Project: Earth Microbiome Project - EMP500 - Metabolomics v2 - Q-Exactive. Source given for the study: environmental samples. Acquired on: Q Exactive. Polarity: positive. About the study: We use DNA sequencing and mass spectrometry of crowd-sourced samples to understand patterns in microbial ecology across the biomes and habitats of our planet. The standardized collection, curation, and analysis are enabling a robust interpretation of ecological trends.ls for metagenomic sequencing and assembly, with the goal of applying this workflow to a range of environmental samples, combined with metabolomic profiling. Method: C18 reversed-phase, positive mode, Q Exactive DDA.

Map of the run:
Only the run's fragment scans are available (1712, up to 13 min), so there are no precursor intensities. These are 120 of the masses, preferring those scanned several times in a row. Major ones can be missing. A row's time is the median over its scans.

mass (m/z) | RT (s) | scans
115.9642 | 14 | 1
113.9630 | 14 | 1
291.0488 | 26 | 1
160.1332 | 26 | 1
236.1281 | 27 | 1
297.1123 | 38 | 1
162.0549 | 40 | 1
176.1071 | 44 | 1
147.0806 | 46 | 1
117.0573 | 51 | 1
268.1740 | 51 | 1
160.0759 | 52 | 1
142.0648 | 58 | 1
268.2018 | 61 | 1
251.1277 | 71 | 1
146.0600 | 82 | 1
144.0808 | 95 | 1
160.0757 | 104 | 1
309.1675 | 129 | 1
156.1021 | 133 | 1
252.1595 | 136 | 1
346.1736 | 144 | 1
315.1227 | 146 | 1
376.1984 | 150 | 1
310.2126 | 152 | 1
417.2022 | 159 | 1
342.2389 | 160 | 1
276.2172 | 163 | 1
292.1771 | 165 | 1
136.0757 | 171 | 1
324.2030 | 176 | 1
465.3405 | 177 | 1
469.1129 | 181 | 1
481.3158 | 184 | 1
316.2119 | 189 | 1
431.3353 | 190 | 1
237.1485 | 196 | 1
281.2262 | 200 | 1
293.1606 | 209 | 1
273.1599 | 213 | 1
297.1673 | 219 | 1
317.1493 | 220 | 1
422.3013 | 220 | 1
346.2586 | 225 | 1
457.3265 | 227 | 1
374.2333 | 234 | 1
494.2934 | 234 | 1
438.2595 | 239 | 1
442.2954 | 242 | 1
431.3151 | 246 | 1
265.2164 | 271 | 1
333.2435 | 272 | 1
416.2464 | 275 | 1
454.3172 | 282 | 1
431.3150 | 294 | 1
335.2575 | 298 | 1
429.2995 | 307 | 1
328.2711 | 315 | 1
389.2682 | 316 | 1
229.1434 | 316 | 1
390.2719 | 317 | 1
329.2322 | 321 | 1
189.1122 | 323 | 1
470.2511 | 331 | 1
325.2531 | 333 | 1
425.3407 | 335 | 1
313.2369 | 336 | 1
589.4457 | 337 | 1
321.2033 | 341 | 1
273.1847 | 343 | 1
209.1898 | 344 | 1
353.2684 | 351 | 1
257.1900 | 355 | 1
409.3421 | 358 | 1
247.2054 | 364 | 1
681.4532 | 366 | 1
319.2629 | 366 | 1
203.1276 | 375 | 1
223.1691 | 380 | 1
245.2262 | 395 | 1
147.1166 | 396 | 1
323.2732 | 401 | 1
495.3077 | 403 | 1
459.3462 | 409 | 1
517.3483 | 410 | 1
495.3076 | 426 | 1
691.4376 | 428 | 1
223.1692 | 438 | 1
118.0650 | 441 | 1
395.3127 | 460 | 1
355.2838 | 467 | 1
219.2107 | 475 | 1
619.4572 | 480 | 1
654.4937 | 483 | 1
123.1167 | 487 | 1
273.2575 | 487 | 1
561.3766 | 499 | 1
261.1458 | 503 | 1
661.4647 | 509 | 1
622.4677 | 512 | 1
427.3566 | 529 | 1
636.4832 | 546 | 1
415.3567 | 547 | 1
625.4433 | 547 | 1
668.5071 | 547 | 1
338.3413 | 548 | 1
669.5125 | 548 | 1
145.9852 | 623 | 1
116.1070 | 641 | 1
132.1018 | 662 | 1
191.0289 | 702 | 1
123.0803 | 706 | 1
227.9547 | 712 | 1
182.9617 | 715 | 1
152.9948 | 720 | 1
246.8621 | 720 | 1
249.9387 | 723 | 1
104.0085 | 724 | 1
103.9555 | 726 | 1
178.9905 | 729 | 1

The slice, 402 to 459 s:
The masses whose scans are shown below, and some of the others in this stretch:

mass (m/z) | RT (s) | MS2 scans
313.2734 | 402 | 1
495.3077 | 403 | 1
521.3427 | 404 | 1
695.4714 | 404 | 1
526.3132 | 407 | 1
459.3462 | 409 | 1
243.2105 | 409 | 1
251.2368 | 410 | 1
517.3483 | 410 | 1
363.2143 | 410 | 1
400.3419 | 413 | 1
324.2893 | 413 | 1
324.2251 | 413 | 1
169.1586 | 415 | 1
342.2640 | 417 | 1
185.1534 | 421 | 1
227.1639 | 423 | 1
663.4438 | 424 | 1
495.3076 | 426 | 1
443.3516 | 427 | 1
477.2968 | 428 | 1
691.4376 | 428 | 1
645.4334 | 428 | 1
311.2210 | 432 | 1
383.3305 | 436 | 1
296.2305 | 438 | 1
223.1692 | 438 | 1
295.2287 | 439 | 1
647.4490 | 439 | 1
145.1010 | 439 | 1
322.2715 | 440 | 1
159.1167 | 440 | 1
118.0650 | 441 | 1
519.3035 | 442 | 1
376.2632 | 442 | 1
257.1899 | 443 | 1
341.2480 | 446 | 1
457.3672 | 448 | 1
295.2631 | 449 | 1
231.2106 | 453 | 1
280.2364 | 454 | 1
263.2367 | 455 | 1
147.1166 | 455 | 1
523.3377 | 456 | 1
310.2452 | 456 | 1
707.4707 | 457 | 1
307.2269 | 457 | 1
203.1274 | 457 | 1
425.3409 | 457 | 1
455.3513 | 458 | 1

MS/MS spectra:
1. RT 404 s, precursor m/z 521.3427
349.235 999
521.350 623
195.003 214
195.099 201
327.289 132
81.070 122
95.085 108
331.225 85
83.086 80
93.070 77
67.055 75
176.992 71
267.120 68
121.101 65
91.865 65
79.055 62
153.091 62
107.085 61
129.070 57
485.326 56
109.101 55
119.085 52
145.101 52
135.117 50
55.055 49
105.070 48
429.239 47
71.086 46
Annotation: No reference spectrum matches. No formula scored well. Fragments with one fitting formula: 145.101 C11H13+, 129.070 C10H9+, 119.085 C9H11+, 109.101 C8H13+, 107.085 C8H11+, 95.085 C7H11+, 93.070 C7H9+, 83.086 C6H11+, 81.070 C6H9+, 79.055 C6H7+, 67.055 C5H7+.

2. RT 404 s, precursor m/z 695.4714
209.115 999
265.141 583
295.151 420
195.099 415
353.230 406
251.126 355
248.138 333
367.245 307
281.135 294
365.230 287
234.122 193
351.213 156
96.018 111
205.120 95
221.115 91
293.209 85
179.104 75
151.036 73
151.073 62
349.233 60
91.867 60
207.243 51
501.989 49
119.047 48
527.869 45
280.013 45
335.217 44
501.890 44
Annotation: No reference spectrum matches. Candidate ion formulas, none certain: C37H68NaO10+ 0.12.

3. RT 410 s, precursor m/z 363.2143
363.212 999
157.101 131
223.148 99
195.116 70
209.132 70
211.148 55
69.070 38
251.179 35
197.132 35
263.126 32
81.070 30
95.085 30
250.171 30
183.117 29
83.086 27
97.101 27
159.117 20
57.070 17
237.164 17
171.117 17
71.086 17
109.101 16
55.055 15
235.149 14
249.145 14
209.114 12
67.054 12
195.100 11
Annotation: C19H32NaO5+; most likely C19H32O5 as [M+Na]+. No structure assigned. This ion alone may not settle the call.
Annotated peaks:
- 55.055 = C4H7+
- 57.070 = C4H9+
- 67.054 = C5H7+
- 69.070 = C5H9+
- 71.086 = C5H11+
- 81.070 = C6H9+
- 83.086 = C6H11+
- 95.085 = C7H11+
- 97.101 = C7H13+
- 109.101 = C8H13+
- 157.101 = C12H13+
- 159.117 = C12H15+
- 171.117 = C13H15+
- 183.117 = C14H15+
- 195.100 = C9H16NaO3+ (loss of C10H16O2)
- 195.116 = C15H15+
- 197.132 = C15H17+
- 209.114 = C10H18NaO3+ (loss of C9H14O2)
- 209.132 = C16H17+
- 211.148 = C16H19+
- 223.148 = C17H19+
- 235.149 = C18H19+
- 237.164 = C18H21+
- 249.145 = C13H22NaO3+ (loss of C6H10O2)
- 263.126 = C13H20NaO4+ (loss of C6H12O)
- 363.212 = C19H32NaO5+ (precursor)

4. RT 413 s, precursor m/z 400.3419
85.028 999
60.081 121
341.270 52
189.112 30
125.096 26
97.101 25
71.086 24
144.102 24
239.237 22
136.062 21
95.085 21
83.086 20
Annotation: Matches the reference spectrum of CAR 16:0: C23H46NO4, ion [M]+. Belongs to acylcarnitine.
Annotated peaks:
- 60.081 = C3H10N+
- 71.086 = C5H11+
- 85.028 = C4H5O2+
- 95.085 = C7H11+
- 144.102 = C7H14NO2+
- 239.237 = C16H31O+ (loss of C7H15NO3)

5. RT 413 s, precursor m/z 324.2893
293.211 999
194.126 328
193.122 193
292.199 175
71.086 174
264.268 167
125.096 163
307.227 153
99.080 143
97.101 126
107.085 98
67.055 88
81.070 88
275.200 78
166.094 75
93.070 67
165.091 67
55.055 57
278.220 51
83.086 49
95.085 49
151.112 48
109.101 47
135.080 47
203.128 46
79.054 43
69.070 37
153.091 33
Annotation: Tentative composition C20H38NO2+. Much of the strong signal is not assigned to this ion.

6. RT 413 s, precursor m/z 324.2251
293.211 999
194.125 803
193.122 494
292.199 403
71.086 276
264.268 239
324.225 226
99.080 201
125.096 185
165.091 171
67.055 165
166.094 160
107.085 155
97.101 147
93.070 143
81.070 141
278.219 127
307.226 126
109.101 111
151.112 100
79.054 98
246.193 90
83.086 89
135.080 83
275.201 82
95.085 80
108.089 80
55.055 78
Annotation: Tentative composition C19H31O4+. What was isolated is the M+1 isotope of that ion.

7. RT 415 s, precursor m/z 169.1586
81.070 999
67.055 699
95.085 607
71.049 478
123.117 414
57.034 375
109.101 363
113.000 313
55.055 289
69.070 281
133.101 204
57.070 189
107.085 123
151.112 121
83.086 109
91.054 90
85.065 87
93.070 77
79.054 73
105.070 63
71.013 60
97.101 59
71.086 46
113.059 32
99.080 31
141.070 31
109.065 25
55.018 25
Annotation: C11H21O+; most likely C11H20O as [M+H]+. No structure assigned.
Annotated peaks:
- 55.055 = C4H7+ (loss of C7H14O)
- 57.034 = C3H5O+ (loss of C8H16)
- 57.070 = C4H9+ (loss of C7H12O)
- 67.055 = C5H7+ (loss of C6H14O)
- 69.070 = C5H9+ (loss of C6H12O)
- 71.049 = C4H7O+ (loss of C7H14)
- 71.086 = C5H11+ (loss of C6H10O)
- 79.054 = C6H7+
- 81.070 = C6H9+ (loss of C5H12O)
- 83.086 = C6H11+ (loss of C5H10O)
- 85.065 = C5H9O+ (loss of C6H12)
- 95.085 = C7H11+ (loss of C4H10O)
- 97.101 = C7H13+ (loss of C4H8O)
- 107.085 = C8H11+
- 109.101 = C8H13+ (loss of C3H8O)
- 123.117 = C9H15+ (loss of C2H6O)
Structure candidates for C11H20O [M+H]+, most likely first:
- 2-undecenal, CCCCCCCCC=CC=O, p=29%
- other, p=71%

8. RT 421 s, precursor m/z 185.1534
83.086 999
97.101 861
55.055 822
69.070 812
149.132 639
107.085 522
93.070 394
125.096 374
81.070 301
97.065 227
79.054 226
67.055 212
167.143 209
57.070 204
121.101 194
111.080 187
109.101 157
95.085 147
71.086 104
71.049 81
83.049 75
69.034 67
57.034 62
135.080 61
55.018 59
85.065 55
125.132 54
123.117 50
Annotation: C11H21O2+; most likely C11H20O2 as [M+H]+. No structure assigned.
Annotated peaks:
- 55.018 = C3H3O+ (loss of C8H18O)
- 55.055 = C4H7+ (loss of C7H14O2)
- 57.034 = C3H5O+ (loss of C8H16O)
- 57.070 = C4H9+ (loss of C7H12O2)
- 67.055 = C5H7+ (loss of C6H14O2)
- 69.034 = C4H5O+ (loss of C7H16O)
- 69.070 = C5H9+ (loss of C6H12O2)
- 71.049 = C4H7O+ (loss of C7H14O)
- 71.086 = C5H11+ (loss of C6H10O2)
- 79.054 = C6H7+
- 81.070 = C6H9+ (loss of C5H12O2)
- 83.049 = C5H7O+ (loss of C6H14O)
- 83.086 = C6H11+ (loss of C5H10O2)
- 85.065 = C5H9O+ (loss of C6H12O)
- 93.070 = C7H9+
- 95.085 = C7H11+ (loss of C4H10O2)
- 97.065 = C6H9O+ (loss of C5H12O)
- 97.101 = C7H13+ (loss of C4H8O2)
- 107.085 = C8H11+
- 109.101 = C8H13+ (loss of C3H8O2)
- 111.080 = C7H11O+ (loss of C4H10O)
- 123.117 = C9H15+ (loss of C2H6O2)
- 125.096 = C8H13O+ (loss of C3H8O)
- 125.132 = C9H17+ (loss of C2H4O2)
- 149.132 = C11H17+ (loss of 2 H2O)
- 167.143 = C11H19O+ (loss of H2O)

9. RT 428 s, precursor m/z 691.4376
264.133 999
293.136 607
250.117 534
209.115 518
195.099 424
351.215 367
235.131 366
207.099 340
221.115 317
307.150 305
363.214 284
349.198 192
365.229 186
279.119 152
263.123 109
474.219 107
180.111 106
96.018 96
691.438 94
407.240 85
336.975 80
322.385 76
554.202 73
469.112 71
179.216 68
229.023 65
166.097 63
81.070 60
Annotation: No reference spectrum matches. No formula scored well. Fragments with one fitting formula: 81.070 C6H9+.

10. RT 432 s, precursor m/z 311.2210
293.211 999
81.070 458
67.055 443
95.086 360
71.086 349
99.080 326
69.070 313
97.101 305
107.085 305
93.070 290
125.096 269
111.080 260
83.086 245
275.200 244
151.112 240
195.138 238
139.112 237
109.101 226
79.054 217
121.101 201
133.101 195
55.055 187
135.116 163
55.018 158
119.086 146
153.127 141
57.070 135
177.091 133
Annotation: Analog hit: FA 18:3;O | [M+H]+ | delta +15.9949 | +O. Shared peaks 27, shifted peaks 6. Formula C18H30O4, [M+H]+. Reads as an extra oxygen (hydroxylated or oxidized form). The scaffold is a hypothesis.
Annotated peaks:
- 55.055 = C4H7+
- 57.070 = C4H9+
- 67.055 = C5H7+
- 69.070 = C5H9+
- 71.086 = C5H11+
- 79.054 = C6H7+
- 81.070 = C6H9+
- 83.086 = C6H11+
- 93.070 = C7H9+
- 95.086 = C7H11+
- 97.101 = C7H13+
- 99.080 = C6H11O+
- 107.085 = C8H11+
- 109.101 = C8H13+
- 111.080 = C7H11O+
- 119.086 = C9H11+ (loss of C9H20O4)
- 125.096 = C8H13O+ (loss of C10H18O3)
- 139.112 = C9H15O+ (loss of C9H16O3)
- 151.112 = C10H15O+ (loss of C8H16O3)
- 153.127 = C10H17O+ (loss of C8H14O3)
- 195.138 = C12H19O2+ (loss of C6H12O2)
- 293.211 = C18H29O3+ (loss of H2O)

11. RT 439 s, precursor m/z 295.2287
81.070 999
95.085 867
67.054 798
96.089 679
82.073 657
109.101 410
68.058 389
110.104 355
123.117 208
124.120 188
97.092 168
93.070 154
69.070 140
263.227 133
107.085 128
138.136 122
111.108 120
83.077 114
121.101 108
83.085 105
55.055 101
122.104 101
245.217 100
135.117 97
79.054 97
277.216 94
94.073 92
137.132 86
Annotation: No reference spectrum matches. No formula scored well. Fragments with one fitting formula: 95.085 C7H11+, 93.070 C7H9+, 83.085 C6H11+, 81.070 C6H9+, 79.054 C6H7+, 69.070 C5H9+, 67.054 C5H7+, 55.055 C4H7+.

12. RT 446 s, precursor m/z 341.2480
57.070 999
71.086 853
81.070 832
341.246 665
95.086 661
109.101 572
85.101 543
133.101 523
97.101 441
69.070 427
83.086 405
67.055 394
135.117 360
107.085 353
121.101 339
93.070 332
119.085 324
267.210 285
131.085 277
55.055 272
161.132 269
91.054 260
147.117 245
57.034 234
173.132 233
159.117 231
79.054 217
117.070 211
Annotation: Tentative composition C23H33O2+.
Annotated peaks:
- 55.055 = C4H7+
- 57.034 = C3H5O+
- 57.070 = C4H9+
- 67.055 = C5H7+
- 69.070 = C5H9+
- 71.086 = C5H11+
- 79.054 = C6H7+
- 81.070 = C6H9+
- 83.086 = C6H11+
- 85.101 = C6H13+
- 91.054 = C7H7+
- 93.070 = C7H9+
- 95.086 = C7H11+
- 97.101 = C7H13+
- 107.085 = C8H11+
- 109.101 = C8H13+
- 117.070 = C9H9+
- 119.085 = C9H11+
- 131.085 = C10H11+
- 159.117 = C12H15+ (loss of C11H18O2)
- 161.132 = C12H17+ (loss of C11H16O2)
- 173.132 = C13H17+ (loss of C10H16O2)
- 267.210 = C20H27+ (loss of C3H6O2)
- 341.246 = C23H33O2+ (precursor)

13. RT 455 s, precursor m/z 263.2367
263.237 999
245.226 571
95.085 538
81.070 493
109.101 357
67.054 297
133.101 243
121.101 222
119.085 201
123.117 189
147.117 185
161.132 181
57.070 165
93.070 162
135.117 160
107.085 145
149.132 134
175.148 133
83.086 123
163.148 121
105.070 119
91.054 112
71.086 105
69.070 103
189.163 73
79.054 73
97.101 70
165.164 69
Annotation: The ion is C18H31O+. Likely class: Fatty Acyls.
Annotated peaks:
- 57.070 = C4H9+
- 67.054 = C5H7+ (loss of C13H24O)
- 69.070 = C5H9+ (loss of C13H22O)
- 71.086 = C5H11+ (loss of C13H20O)
- 79.054 = C6H7+ (loss of C12H24O)
- 81.070 = C6H9+ (loss of C12H22O)
- 83.086 = C6H11+ (loss of C12H20O)
- 91.054 = C7H7+ (loss of C11H24O)
- 93.070 = C7H9+ (loss of C11H22O)
- 95.085 = C7H11+ (loss of C11H20O)
- 97.101 = C7H13+ (loss of C11H18O)
- 105.070 = C8H9+ (loss of C10H22O)
- 107.085 = C8H11+ (loss of C10H20O)
- 109.101 = C8H13+ (loss of C10H18O)
- 119.085 = C9H11+ (loss of C9H20O)
- 123.117 = C9H15+ (loss of C9H16O)
- 149.132 = C11H17+ (loss of C7H14O)
- 161.132 = C12H17+ (loss of C6H14O)
- 163.148 = C12H19+ (loss of C6H12O)
- 165.164 = C12H21+ (loss of C6H10O)
- 175.148 = C13H19+ (loss of C5H12O)
- 189.163 = C14H21+ (loss of C4H10O)
- 245.226 = C18H29+ (loss of H2O)
- 263.237 = C18H31O+ (precursor)

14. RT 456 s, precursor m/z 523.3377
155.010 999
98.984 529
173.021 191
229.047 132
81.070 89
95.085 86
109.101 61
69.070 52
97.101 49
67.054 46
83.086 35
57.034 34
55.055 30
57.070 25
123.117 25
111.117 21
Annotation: Tentative composition C26H52O8P+. Likely class: Glycerophospholipids.
Annotated peaks:
- 67.054 = C5H7+
- 69.070 = C5H9+
- 81.070 = C6H9+
- 95.085 = C7H11+
- 97.101 = C7H13+
- 98.984 = H4O4P+
- 109.101 = C8H13+
- 155.010 = C3H8O5P+
- 173.021 = C3H10O6P+
- 229.047 = C6H14O7P+

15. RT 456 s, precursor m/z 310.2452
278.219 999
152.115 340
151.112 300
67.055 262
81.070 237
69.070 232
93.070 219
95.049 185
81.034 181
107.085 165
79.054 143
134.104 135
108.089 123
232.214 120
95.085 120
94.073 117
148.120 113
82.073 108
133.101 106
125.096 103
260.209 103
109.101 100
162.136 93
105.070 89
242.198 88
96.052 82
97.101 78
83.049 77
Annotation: The ion is C19H33O3+. What was isolated is the M+1 isotope of that ion.

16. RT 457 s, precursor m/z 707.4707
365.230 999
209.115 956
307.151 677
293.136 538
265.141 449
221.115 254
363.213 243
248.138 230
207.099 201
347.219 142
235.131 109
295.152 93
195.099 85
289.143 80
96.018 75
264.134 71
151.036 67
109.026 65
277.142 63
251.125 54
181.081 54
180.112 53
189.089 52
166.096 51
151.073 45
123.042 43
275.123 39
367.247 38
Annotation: Tentative composition C35H72KO11+. This ion alone may not settle the call.

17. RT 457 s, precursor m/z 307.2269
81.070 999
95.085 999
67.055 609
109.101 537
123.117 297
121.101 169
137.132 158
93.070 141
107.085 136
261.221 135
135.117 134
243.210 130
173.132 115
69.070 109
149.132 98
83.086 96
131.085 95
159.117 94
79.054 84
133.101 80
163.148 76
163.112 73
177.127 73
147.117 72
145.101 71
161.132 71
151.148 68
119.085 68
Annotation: The ion is C19H31O3+. A better scan would help confirm this.
Annotated peaks:
- 67.055 = C5H7+
- 69.070 = C5H9+
- 79.054 = C6H7+
- 81.070 = C6H9+
- 83.086 = C6H11+
- 93.070 = C7H9+
- 95.085 = C7H11+
- 107.085 = C8H11+
- 109.101 = C8H13+ (loss of C11H18O3)
- 119.085 = C9H11+ (loss of C10H20O3)
- 123.117 = C9H15+ (loss of C10H16O3)
- 131.085 = C10H11+ (loss of C9H20O3)
- 137.132 = C10H17+ (loss of C9H14O3)
- 145.101 = C11H13+ (loss of C8H18O3)
- 149.132 = C11H17+ (loss of C8H14O3)
- 151.148 = C11H19+ (loss of C8H12O3)
- 159.117 = C12H15+ (loss of C7H16O3)
- 161.132 = C12H17+ (loss of C7H14O3)
- 163.112 = C11H15O+ (loss of C8H16O2)
- 163.148 = C12H19+ (loss of C7H12O3)
- 173.132 = C13H17+ (loss of C6H14O3)
- 177.127 = C12H17O+ (loss of C7H14O2)
- 243.210 = C18H27+ (loss of CH2O2 + H2O)
- 261.221 = C18H29O+ (loss of CH2O2)

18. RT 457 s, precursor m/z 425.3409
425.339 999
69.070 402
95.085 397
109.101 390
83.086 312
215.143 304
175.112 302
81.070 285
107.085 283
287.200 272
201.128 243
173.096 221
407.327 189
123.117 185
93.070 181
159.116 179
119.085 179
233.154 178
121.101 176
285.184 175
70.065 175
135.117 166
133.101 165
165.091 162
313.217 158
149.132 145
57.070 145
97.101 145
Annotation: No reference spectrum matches. No formula scored well. Fragments with one fitting formula: 149.132 C11H17+, 123.117 C9H15+, 119.085 C9H11+, 109.101 C8H13+, 107.085 C8H11+, 97.101 C7H13+, 95.085 C7H11+, 93.070 C7H9+, 83.086 C6H11+, 81.070 C6H9+, 70.065 C4H8N+, 69.070 C5H9+, 57.070 C4H9+.

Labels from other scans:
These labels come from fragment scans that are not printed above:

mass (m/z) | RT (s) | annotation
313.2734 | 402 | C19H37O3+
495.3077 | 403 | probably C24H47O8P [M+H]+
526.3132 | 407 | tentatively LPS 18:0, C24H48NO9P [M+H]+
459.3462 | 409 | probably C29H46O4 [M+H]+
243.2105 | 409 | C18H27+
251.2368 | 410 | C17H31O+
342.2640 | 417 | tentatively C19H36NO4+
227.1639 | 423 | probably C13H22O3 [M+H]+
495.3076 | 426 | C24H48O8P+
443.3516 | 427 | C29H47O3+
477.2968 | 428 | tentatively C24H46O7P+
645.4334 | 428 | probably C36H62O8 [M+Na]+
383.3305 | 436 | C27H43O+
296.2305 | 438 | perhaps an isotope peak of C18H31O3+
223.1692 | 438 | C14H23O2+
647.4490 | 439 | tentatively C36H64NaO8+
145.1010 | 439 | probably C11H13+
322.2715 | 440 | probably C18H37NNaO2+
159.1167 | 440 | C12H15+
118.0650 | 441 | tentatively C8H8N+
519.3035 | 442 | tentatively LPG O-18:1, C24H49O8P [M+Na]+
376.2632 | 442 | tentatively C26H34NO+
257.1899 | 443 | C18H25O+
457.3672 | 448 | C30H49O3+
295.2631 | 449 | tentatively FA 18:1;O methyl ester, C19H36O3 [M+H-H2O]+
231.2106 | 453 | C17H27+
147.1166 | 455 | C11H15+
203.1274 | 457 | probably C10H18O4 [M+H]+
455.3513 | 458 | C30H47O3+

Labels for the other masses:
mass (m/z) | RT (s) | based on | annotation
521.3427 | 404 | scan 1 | not assigned
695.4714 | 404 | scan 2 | not assigned
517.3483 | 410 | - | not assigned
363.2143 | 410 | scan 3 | probably C19H32O5 [M+Na]+
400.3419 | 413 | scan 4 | putatively CAR 16:0, C23H46NO4 [M]+
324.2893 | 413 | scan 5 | tentatively C20H38NO2+ (the spectrum may be mixed)
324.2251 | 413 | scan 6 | perhaps an isotope peak of C19H31O4+
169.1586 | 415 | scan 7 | probably C11H20O [M+H]+
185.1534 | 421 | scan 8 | probably C11H20O2 [M+H]+
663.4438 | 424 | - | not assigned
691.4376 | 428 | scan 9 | not assigned
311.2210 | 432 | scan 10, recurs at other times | probably C18H30O4 [M+H]+ (perhaps background, or a peak's tail)
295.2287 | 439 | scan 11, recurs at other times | not assigned (perhaps background, or a peak's tail)
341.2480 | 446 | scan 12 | tentatively C23H33O2+
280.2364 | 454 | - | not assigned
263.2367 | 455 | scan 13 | C18H31O+
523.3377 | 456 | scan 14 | tentatively C26H52O8P+
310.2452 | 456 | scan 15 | perhaps an isotope peak of C19H33O3+
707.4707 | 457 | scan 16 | tentatively C35H72KO11+
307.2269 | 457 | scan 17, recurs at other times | probably C19H31O3+ (perhaps background, or a peak's tail)
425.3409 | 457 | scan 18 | not assigned